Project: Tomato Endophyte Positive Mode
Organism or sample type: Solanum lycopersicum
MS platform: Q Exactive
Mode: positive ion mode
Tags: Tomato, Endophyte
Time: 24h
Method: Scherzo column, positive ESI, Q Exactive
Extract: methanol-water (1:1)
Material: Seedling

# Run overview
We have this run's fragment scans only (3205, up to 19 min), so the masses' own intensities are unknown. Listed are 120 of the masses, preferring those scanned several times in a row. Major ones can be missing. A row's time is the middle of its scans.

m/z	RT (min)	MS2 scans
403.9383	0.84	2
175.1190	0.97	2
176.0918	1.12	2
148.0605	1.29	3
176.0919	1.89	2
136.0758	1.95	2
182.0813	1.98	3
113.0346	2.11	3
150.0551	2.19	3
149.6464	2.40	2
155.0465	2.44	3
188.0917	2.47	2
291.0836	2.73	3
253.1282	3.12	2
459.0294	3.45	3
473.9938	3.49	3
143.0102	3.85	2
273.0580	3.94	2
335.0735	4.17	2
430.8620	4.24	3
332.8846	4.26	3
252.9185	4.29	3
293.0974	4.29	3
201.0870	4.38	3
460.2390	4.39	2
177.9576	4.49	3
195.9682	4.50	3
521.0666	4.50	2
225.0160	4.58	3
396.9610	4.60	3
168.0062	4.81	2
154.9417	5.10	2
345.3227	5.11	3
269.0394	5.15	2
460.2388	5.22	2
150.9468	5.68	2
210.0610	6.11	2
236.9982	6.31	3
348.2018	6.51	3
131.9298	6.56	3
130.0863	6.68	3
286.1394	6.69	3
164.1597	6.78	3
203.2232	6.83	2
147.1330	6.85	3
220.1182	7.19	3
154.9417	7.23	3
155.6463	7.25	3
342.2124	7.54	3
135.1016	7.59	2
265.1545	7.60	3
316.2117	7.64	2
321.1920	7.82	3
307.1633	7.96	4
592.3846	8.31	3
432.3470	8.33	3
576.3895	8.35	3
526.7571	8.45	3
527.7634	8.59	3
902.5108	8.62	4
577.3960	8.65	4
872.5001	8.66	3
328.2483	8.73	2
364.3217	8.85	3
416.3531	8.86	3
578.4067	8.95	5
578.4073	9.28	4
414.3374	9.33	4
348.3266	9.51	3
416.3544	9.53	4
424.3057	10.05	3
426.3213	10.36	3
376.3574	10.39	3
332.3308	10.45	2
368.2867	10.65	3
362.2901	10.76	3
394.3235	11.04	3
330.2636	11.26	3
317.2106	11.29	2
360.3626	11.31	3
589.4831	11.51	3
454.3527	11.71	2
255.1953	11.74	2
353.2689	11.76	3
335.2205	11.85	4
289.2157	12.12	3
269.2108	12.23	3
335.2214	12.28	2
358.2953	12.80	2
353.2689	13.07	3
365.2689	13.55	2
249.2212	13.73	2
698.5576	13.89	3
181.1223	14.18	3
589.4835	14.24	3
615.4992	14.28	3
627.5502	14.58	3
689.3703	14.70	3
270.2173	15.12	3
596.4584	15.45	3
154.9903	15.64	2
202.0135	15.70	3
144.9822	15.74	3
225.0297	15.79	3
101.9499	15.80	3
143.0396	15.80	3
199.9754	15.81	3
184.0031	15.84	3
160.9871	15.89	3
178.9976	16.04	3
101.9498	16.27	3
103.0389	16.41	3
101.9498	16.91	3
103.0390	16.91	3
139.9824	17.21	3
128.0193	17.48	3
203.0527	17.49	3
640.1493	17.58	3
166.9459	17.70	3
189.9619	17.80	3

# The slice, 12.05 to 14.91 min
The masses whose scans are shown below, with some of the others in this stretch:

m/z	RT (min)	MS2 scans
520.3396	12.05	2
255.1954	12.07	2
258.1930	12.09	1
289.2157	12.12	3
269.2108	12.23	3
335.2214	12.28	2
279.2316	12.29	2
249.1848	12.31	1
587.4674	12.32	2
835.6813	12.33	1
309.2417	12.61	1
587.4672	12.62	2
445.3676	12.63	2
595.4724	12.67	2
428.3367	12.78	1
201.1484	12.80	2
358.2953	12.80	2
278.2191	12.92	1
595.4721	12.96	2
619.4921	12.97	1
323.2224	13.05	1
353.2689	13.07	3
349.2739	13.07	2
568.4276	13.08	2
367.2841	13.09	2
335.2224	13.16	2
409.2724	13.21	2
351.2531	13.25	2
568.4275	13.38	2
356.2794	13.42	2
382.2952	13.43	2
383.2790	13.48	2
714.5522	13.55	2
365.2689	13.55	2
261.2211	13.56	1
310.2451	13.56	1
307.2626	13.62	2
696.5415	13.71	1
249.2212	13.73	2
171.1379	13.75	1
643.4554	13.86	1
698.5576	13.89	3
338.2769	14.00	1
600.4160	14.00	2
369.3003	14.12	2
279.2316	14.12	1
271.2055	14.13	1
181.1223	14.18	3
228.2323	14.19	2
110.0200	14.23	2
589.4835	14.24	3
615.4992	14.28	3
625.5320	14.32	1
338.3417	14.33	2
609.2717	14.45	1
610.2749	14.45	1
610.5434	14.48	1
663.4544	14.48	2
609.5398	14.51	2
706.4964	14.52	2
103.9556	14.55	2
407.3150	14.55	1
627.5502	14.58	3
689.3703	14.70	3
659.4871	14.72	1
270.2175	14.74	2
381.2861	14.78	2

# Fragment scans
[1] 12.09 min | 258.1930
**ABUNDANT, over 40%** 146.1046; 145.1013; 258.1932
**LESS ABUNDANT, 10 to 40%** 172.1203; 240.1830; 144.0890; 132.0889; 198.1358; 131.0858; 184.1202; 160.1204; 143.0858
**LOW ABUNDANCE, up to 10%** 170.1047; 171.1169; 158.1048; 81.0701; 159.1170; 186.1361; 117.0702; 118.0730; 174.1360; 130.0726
Neutral losses: H2O to 240.1830. Fragments with one fitting formula: 81.0701 C6H9+.

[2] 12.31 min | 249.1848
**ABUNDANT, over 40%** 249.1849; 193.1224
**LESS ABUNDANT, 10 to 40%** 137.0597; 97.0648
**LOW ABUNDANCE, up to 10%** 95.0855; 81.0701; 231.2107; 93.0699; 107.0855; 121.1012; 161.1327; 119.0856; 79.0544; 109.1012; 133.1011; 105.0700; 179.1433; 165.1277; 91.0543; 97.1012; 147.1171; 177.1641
Ion C16H25O2+, likely [M+H]+ of C16H24O2; structure open. Estimated probability 0.90.
Peaks:
- m/z 79.0544 C6H7+
- m/z 81.0701 C6H9+
- m/z 93.0699 C7H9+
- m/z 95.0855 C7H11+
- m/z 97.0648 C6H9O+
- m/z 105.0700 C8H9+
- m/z 107.0855 C8H11+
- m/z 109.1012 C8H13+
- m/z 119.0856 C9H11+
- m/z 121.1012 C9H13+
- m/z 133.1011 C10H13+
- m/z 137.0597 C8H9O2+
- m/z 161.1327 C12H17+ (loss of C4H8O2)
- m/z 165.1277 C11H17O+ (loss of C5H8O)
- m/z 179.1433 C12H19O+ (loss of C4H6O)
- m/z 193.1224 C12H17O2+ (loss of C4H8)
- m/z 249.1849 C16H25O2+ precursor

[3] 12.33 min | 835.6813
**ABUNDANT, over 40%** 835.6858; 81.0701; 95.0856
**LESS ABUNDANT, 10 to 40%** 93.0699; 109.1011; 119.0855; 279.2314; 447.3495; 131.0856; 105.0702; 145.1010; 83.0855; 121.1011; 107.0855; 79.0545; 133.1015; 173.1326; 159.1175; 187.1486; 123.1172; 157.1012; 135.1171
Fragments with one fitting formula: 173.1326 C13H17+, 159.1175 C12H15+, 157.1012 C12H13+, 145.1010 C11H13+, 135.1171 C10H15+, 133.1015 C10H13+, 131.0856 C10H11+, 123.1172 C9H15+, 121.1011 C9H13+, 119.0855 C9H11+, 109.1011 C8H13+, 107.0855 C8H11+, 105.0702 C8H9+, 95.0856 C7H11+, 93.0699 C7H9+, 83.0855 C6H11+, 81.0701 C6H9+, 79.0545 C6H7+.

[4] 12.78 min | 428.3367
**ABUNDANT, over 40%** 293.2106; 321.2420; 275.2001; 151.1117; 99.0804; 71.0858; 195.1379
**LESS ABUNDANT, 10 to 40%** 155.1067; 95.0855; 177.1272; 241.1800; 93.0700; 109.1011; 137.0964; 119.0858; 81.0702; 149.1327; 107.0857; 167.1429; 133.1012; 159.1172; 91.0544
Best ion formula, uncertain: C24H46NO5+. The call may need more than this one scan. Estimated probability 0.52.
Peaks:
- m/z 71.0858 C5H11+
- m/z 81.0702 C6H9+
- m/z 91.0544 C7H7+
- m/z 93.0700 C7H9+
- m/z 95.0855 C7H11+
- m/z 99.0804 C6H11O+
- m/z 107.0857 C8H11+
- m/z 109.1011 C8H13+
- m/z 119.0858 C9H11+
- m/z 133.1012 C10H13+
- m/z 137.0964 C9H13O+
- m/z 149.1327 C11H17+
- m/z 151.1117 C10H15O+
- m/z 155.1067 C9H15O2+
- m/z 159.1172 C12H15+
- m/z 167.1429 C11H19O+
- m/z 177.1272 C12H17O+
- m/z 195.1379 C12H19O2+
- m/z 241.1800 C14H25O3+

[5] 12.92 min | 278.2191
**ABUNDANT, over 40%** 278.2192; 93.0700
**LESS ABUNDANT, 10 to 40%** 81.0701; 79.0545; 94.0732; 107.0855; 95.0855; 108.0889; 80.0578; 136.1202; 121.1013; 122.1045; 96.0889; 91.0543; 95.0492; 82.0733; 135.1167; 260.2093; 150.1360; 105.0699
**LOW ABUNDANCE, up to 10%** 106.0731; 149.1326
Ion formula C18H29O2+; adduct and structure open. The selected precursor is its M+1 isotope peak. Estimated probability 0.98.

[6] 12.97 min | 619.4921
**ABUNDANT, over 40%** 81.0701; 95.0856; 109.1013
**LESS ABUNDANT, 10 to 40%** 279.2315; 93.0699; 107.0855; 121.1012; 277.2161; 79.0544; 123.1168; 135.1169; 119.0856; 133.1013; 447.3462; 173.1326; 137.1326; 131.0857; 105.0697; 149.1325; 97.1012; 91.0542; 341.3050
Best ion formula, uncertain: C38H67O6+.
Peaks:
- m/z 79.0544 C6H7+
- m/z 81.0701 C6H9+
- m/z 91.0542 C7H7+
- m/z 93.0699 C7H9+
- m/z 95.0856 C7H11+
- m/z 97.1012 C7H13+
- m/z 105.0697 C8H9+
- m/z 107.0855 C8H11+
- m/z 109.1013 C8H13+
- m/z 119.0856 C9H11+
- m/z 121.1012 C9H13+
- m/z 123.1168 C9H15+
- m/z 131.0857 C10H11+
- m/z 133.1013 C10H13+
- m/z 135.1169 C10H15+
- m/z 137.1326 C10H17+
- m/z 149.1325 C11H17+
- m/z 173.1326 C13H17+
- m/z 277.2161 C18H29O2+
- m/z 279.2315 C18H31O2+
- m/z 341.3050 C21H41O3+
- m/z 447.3462 C28H47O4+

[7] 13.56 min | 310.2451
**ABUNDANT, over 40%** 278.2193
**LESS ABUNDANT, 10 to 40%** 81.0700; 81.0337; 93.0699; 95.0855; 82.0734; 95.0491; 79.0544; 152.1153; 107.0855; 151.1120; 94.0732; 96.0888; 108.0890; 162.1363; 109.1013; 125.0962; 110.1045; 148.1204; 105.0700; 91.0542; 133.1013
Neutral losses: CH4O to 278.2193. Fragments with one fitting formula: 109.1013 C8H13+, 107.0855 C8H11+, 105.0700 C8H9+, 95.0855 C7H11+, 95.0491 C6H7O+, 93.0699 C7H9+, 91.0542 C7H7+, 81.0700 C6H9+, 81.0337 C5H5O+, 79.0544 C6H7+.

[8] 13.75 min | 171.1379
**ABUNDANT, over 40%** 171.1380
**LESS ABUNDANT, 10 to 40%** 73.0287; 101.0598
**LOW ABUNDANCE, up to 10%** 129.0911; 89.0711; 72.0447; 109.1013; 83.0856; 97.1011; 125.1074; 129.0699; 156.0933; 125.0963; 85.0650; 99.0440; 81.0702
A weak lead: FA 10:1, C10H18O2, [M+H]+. Estimated probability 0.52.
Peaks:
- m/z 73.0287 C3H5O2+ (loss of C7H14)
- m/z 83.0856 C6H11+ (loss of C4H8O2)
- m/z 97.1011 C7H13+ (loss of C3H6O2)
- m/z 101.0598 C5H9O2+ (loss of C5H10)
- m/z 109.1013 C8H13+ (loss of C2H6O2)
- m/z 129.0911 C7H13O2+ (loss of C3H6)
- m/z 171.1380 C10H19O2+ precursor

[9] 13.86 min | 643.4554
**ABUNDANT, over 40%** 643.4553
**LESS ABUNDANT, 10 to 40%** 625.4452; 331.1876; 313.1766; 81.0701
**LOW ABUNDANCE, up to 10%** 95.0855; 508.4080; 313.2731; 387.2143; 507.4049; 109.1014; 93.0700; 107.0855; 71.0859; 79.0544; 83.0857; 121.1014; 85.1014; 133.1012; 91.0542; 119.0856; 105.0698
Best ion formula, uncertain: C39H63O7+. This scan alone may not settle the call. Estimated probability 0.70.
Peaks:
- m/z 71.0859 C5H11+
- m/z 79.0544 C6H7+
- m/z 81.0701 C6H9+
- m/z 83.0857 C6H11+
- m/z 85.1014 C6H13+
- m/z 91.0542 C7H7+
- m/z 93.0700 C7H9+
- m/z 95.0855 C7H11+
- m/z 105.0698 C8H9+
- m/z 107.0855 C8H11+
- m/z 109.1014 C8H13+
- m/z 119.0856 C9H11+
- m/z 121.1014 C9H13+
- m/z 133.1012 C10H13+
- m/z 313.2731 C19H37O3+
- m/z 507.4049 C31H55O5+
- m/z 508.4080 C38H52+•
- m/z 625.4452 C39H61O6+ (loss of H2O)
- m/z 643.4553 C39H63O7+ precursor

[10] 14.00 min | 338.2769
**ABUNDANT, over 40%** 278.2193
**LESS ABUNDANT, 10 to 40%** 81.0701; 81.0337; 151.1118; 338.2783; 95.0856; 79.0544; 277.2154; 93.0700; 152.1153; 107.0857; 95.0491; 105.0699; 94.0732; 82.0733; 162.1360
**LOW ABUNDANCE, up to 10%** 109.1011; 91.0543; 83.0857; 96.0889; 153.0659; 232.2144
Ion C21H37O3+, likely [M+H]+ of C21H36O3; structure open. The selected precursor is its M+1 isotope peak. Estimated probability 0.72.

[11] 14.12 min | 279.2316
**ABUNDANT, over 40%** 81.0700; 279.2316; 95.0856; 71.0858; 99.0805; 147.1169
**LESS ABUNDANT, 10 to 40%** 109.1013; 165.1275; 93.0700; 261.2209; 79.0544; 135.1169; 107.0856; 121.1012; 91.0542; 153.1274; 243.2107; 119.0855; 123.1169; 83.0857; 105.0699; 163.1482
Ion formula C18H31O2+; adduct and structure open. Estimated probability 1.00. Likely class: Fatty Acyls.
Peaks:
- m/z 71.0858 C5H11+
- m/z 79.0544 C6H7+
- m/z 81.0700 C6H9+
- m/z 83.0857 C6H11+
- m/z 91.0542 C7H7+
- m/z 93.0700 C7H9+
- m/z 95.0856 C7H11+
- m/z 99.0805 C6H11O+
- m/z 105.0699 C8H9+
- m/z 107.0856 C8H11+
- m/z 109.1013 C8H13+
- m/z 119.0855 C9H11+
- m/z 121.1012 C9H13+
- m/z 123.1169 C9H15+
- m/z 135.1169 C10H15+
- m/z 147.1169 C11H15+
- m/z 153.1274 C10H17O+
- m/z 163.1482 C12H19+
- m/z 165.1275 C11H17O+
- m/z 243.2107 C18H27+ (loss of 2 H2O)
- m/z 261.2209 C18H29O+ (loss of H2O)
- m/z 279.2316 C18H31O2+ precursor

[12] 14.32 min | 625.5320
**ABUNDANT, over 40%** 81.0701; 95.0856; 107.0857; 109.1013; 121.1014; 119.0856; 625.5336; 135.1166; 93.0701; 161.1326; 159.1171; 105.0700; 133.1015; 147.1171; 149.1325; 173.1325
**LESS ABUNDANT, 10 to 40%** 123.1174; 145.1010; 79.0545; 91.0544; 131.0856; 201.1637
Best ion formula, uncertain: C45H69O+. Estimated probability 0.58.
Peaks:
- m/z 79.0545 C6H7+
- m/z 81.0701 C6H9+
- m/z 91.0544 C7H7+
- m/z 93.0701 C7H9+
- m/z 95.0856 C7H11+
- m/z 105.0700 C8H9+
- m/z 107.0857 C8H11+
- m/z 109.1013 C8H13+
- m/z 119.0856 C9H11+
- m/z 121.1014 C9H13+
- m/z 123.1174 C9H15+
- m/z 131.0856 C10H11+
- m/z 133.1015 C10H13+
- m/z 135.1166 C10H15+
- m/z 145.1010 C11H13+
- m/z 147.1171 C11H15+
- m/z 149.1325 C11H17+
- m/z 159.1171 C12H15+
- m/z 161.1326 C12H17+
- m/z 173.1325 C13H17+
- m/z 201.1637 C15H21+
- m/z 625.5336 C45H69O+ precursor

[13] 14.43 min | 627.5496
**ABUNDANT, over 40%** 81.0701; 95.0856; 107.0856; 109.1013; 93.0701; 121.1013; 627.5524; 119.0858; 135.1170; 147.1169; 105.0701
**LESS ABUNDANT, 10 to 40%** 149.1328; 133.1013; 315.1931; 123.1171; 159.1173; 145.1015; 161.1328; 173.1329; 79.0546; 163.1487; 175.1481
Candidate ion formulas, none certain: C45H71O+ 0.72. If C45H71O+: peaks explained: 175.1481 C13H19+, 173.1329 C13H17+, 163.1487 C12H19+, 161.1328 C12H17+, 159.1173 C12H15+, 149.1328 C11H17+, 147.1169 C11H15+, 145.1015 C11H13+, 135.1170 C10H15+, 133.1013 C10H13+, 123.1171 C9H15+, 121.1013 C9H13+, 119.0858 C9H11+, 109.1013 C8H13+, 107.0856 C8H11+, 105.0701 C8H9+, 95.0856 C7H11+, 93.0701 C7H9+, 81.0701 C6H9+, 79.0546 C6H7+.

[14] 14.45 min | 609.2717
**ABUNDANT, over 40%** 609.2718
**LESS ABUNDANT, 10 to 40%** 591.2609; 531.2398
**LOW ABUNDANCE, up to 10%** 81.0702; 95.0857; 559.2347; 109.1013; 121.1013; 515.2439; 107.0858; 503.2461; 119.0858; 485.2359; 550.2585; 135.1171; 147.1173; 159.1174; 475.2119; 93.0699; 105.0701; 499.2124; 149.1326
Best ion formula, uncertain: C35H37N4O6+. Estimated probability 0.55.
Peaks:
- m/z 81.0702 C6H9+
- m/z 93.0699 C7H9+
- m/z 95.0857 C7H11+
- m/z 105.0701 C8H9+
- m/z 107.0858 C8H11+
- m/z 109.1013 C8H13+
- m/z 119.0858 C9H11+
- m/z 121.1013 C9H13+
- m/z 135.1171 C10H15+
- m/z 147.1173 C11H15+
- m/z 149.1326 C11H17+
- m/z 159.1174 C12H15+
- m/z 531.2398 C33H31N4O3+ (loss of C2H6O3)
- m/z 559.2347 C34H31N4O4+
- m/z 591.2609 C35H35N4O5+ (loss of H2O)
- m/z 609.2718 C35H37N4O6+ precursor

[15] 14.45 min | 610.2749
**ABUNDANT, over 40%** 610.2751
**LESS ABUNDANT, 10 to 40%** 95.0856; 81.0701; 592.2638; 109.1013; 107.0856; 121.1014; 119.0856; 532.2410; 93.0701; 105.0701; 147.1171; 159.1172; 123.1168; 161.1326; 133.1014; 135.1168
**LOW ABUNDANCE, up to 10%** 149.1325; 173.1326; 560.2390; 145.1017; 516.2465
Neutral losses: H2O to 592.2638. Fragments with one fitting formula: 173.1326 C13H17+, 161.1326 C12H17+, 159.1172 C12H15+, 149.1325 C11H17+, 147.1171 C11H15+, 145.1017 C11H13+, 135.1168 C10H15+, 133.1014 C10H13+, 123.1168 C9H15+, 121.1014 C9H13+, 119.0856 C9H11+, 109.1013 C8H13+, 107.0856 C8H11+, 105.0701 C8H9+, 95.0856 C7H11+, 93.0701 C7H9+, 81.0701 C6H9+. Candidate ion formulas, none certain: C32H40N3O9+ 0.37.

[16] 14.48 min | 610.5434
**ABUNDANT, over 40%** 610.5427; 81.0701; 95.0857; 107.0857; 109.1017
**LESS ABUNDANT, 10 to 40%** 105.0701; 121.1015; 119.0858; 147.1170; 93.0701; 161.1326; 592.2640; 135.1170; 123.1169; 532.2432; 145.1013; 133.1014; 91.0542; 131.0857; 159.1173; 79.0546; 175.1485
Fragments with one fitting formula: 161.1326 C12H17+, 159.1173 C12H15+, 147.1170 C11H15+, 145.1013 C11H13+, 135.1170 C10H15+, 133.1014 C10H13+, 131.0857 C10H11+, 123.1169 C9H15+, 121.1015 C9H13+, 119.0858 C9H11+, 109.1017 C8H13+, 107.0857 C8H11+, 105.0701 C8H9+, 95.0857 C7H11+, 93.0701 C7H9+, 91.0542 C7H7+, 81.0701 C6H9+, 79.0546 C6H7+. Often a marker: 91.0542 (benzyl or tropylium); isomers are possible.

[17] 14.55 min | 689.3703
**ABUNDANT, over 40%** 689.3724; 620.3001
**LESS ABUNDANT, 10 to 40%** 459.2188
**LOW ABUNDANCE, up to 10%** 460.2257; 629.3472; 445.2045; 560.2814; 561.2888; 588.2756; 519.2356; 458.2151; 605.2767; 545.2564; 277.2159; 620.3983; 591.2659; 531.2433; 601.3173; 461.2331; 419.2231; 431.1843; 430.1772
Best ion formula, uncertain: C42H49N4O5+. Estimated probability 0.50.
Peaks:
- m/z 560.2814 C37H38NO4+
- m/z 588.2756 C38H38NO5+
- m/z 605.2767 C36H37N4O5+ (loss of C6H12)
- m/z 620.3001 C37H40N4O5+•
- m/z 629.3472 C40H45N4O3+ (loss of C2H4O2)
- m/z 689.3724 C42H49N4O5+ precursor

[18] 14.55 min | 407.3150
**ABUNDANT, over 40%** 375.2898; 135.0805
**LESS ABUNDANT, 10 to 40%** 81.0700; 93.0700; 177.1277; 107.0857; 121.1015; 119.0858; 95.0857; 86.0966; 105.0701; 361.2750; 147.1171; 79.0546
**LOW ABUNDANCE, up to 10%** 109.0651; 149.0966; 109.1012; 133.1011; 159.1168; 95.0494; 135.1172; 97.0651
Neutral losses: CH4O to 375.2898. Fragments with one fitting formula: 159.1168 C12H15+, 149.0966 C10H13O+, 147.1171 C11H15+, 135.1172 C10H15+, 135.0805 C9H11O+, 133.1011 C10H13+, 121.1015 C9H13+, 119.0858 C9H11+, 109.1012 C8H13+, 109.0651 C7H9O+, 107.0857 C8H11+, 105.0701 C8H9+, 95.0857 C7H11+, 95.0494 C6H7O+, 93.0700 C7H9+, 86.0966 C5H12N+, 81.0700 C6H9+, 79.0546 C6H7+.

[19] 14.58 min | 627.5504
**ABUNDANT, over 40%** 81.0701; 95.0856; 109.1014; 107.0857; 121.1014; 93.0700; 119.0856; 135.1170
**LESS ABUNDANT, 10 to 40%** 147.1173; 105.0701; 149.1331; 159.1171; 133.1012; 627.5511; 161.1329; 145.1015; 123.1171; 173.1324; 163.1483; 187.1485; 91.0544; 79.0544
Candidate ion formulas, none certain: C45H71O+ 0.77. If C45H71O+: assigned ions: 187.1485 C14H19+, 173.1324 C13H17+, 163.1483 C12H19+, 161.1329 C12H17+, 159.1171 C12H15+, 149.1331 C11H17+, 147.1173 C11H15+, 145.1015 C11H13+, 135.1170 C10H15+, 133.1012 C10H13+, 123.1171 C9H15+, 121.1014 C9H13+, 119.0856 C9H11+, 109.1014 C8H13+, 107.0857 C8H11+, 105.0701 C8H9+, 95.0856 C7H11+, 93.0700 C7H9+, 91.0544 C7H7+, 81.0701 C6H9+, 79.0544 C6H7+.

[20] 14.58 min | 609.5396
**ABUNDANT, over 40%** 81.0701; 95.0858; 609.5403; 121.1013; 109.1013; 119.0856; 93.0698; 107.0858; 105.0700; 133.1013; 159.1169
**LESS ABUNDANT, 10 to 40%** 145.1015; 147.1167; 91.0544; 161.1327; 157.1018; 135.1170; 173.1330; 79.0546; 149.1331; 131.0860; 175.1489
Candidate ion formulas, none certain: C45H69+ 0.74. If C45H69+: assigned product ions: 175.1489 C13H19+, 173.1330 C13H17+, 161.1327 C12H17+, 159.1169 C12H15+, 157.1018 C12H13+, 149.1331 C11H17+, 147.1167 C11H15+, 145.1015 C11H13+, 135.1170 C10H15+, 133.1013 C10H13+, 131.0860 C10H11+, 121.1013 C9H13+, 119.0856 C9H11+, 109.1013 C8H13+, 107.0858 C8H11+, 105.0700 C8H9+, 95.0858 C7H11+, 93.0698 C7H9+, 91.0544 C7H7+, 81.0701 C6H9+, 79.0546 C6H7+.

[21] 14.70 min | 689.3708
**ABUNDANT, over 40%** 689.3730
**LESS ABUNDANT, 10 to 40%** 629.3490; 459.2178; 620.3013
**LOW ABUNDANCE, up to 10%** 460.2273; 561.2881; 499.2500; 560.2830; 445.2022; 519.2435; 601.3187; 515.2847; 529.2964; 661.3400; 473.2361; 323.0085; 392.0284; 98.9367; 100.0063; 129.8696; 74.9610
Best ion formula, uncertain: C42H49N4O5+. Estimated probability 0.50.
Peaks:
- m/z 460.2273 C32H30NO2+
- m/z 560.2830 C40H36N2O+•
- m/z 601.3187 C38H41N4O3+ (loss of C4H8O2)
- m/z 629.3490 C40H45N4O3+ (loss of C2H4O2)
- m/z 661.3400 C40H45N4O5+ (loss of C2H4)
- m/z 689.3730 C42H49N4O5+ precursor

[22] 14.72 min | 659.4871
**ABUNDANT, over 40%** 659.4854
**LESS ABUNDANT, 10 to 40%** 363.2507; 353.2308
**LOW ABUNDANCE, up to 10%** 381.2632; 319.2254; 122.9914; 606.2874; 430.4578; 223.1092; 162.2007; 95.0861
Fragments with one fitting formula: 95.0861 C7H11+. Candidate ion formulas, none certain: C38H68NaO7+ 0.12.

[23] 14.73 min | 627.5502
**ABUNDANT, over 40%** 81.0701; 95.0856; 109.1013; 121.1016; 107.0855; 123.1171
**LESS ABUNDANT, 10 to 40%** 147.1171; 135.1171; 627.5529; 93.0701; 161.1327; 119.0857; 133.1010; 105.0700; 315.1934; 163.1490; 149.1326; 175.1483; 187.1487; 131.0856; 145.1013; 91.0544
Candidate ion formulas, none certain: C45H71O+ 0.70. If C45H71O+: fragments: 187.1487 C14H19+, 175.1483 C13H19+, 163.1490 C12H19+, 161.1327 C12H17+, 149.1326 C11H17+, 147.1171 C11H15+, 145.1013 C11H13+, 135.1171 C10H15+, 133.1010 C10H13+, 131.0856 C10H11+, 123.1171 C9H15+, 121.1016 C9H13+, 119.0857 C9H11+, 109.1013 C8H13+, 107.0855 C8H11+, 105.0700 C8H9+, 95.0856 C7H11+, 93.0701 C7H9+, 91.0544 C7H7+, 81.0701 C6H9+.

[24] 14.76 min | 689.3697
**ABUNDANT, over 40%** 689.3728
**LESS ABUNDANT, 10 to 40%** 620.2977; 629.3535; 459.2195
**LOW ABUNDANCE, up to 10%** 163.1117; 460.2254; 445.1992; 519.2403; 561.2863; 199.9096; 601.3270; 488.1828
Best ion formula, uncertain: C42H49N4O5+. Estimated probability 0.50.
Peaks:
- m/z 163.1117 C11H15O+
- m/z 488.1828 C30H24N4O3+•
- m/z 519.2403 C32H31N4O3+
- m/z 561.2863 C35H37N4O3+
- m/z 620.2977 C37H40N4O5+•
- m/z 689.3728 C42H49N4O5+ precursor

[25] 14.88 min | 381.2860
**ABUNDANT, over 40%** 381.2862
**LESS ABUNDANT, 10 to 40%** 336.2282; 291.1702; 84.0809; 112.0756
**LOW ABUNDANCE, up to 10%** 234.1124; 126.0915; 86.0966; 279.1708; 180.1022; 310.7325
Ion C20H37N4O3+, likely [M+H]+ of C20H36N4O3; structure open. This scan alone may not settle the call. Estimated probability 0.78.
Peaks:
- m/z 84.0809 C5H10N+
- m/z 86.0966 C5H12N+
- m/z 112.0756 C6H10NO+
- m/z 126.0915 C7H12NO+
- m/z 180.1022 C10H14NO2+
- m/z 279.1708 C15H23N2O3+
- m/z 336.2282 C18H30N3O3+ (loss of C2H7N)
- m/z 381.2862 C20H37N4O3+ precursor

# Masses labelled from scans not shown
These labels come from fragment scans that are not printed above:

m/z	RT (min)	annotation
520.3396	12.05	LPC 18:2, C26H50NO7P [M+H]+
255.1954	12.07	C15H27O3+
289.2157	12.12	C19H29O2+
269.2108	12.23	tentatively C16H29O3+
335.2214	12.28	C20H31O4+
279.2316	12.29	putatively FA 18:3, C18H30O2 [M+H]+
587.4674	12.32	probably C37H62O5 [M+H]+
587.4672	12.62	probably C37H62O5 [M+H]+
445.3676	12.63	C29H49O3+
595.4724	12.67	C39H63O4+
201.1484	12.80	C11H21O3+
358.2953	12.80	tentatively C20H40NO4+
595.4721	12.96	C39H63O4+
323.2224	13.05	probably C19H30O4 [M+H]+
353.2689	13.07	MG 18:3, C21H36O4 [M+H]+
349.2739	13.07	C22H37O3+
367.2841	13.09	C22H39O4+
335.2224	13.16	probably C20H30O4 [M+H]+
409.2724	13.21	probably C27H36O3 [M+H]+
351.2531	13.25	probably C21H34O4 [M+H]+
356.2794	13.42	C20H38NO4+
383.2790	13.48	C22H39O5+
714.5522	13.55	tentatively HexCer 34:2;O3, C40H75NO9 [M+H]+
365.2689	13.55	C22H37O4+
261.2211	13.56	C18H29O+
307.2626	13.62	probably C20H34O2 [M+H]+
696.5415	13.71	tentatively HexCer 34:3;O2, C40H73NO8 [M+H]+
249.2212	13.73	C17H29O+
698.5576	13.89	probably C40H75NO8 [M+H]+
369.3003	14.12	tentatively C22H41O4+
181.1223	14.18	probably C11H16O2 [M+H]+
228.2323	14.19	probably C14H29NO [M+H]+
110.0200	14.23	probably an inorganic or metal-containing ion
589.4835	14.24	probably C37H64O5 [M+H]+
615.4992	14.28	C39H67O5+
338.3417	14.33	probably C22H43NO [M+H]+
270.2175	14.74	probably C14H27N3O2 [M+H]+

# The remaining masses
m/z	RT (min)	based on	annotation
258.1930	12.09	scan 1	unknown
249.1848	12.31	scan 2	probably C16H24O2 [M+H]+
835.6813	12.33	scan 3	unknown
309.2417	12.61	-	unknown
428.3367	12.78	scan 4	tentatively C24H46NO5+
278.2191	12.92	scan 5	perhaps an isotope peak of C18H29O2+
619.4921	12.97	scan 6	tentatively C38H67O6+
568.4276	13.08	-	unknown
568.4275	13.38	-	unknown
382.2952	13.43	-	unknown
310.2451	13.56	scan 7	unknown
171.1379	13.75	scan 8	tentatively FA 10:1, C10H18O2 [M+H]+
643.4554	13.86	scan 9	tentatively C39H63O7+
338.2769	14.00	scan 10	perhaps an isotope peak of C21H37O3+
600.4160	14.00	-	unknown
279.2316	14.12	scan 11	C18H31O2+
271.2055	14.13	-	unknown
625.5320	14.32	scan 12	tentatively C45H69O+
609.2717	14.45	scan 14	tentatively C35H37N4O6+
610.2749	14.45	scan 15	unknown
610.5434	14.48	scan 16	unknown
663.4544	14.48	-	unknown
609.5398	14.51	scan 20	unknown
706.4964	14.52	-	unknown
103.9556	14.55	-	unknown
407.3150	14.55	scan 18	unknown
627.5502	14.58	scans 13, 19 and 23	unknown
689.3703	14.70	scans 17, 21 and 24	tentatively C42H49N4O5+
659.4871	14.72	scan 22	unknown
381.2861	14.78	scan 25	probably C20H36N4O3 [M+H]+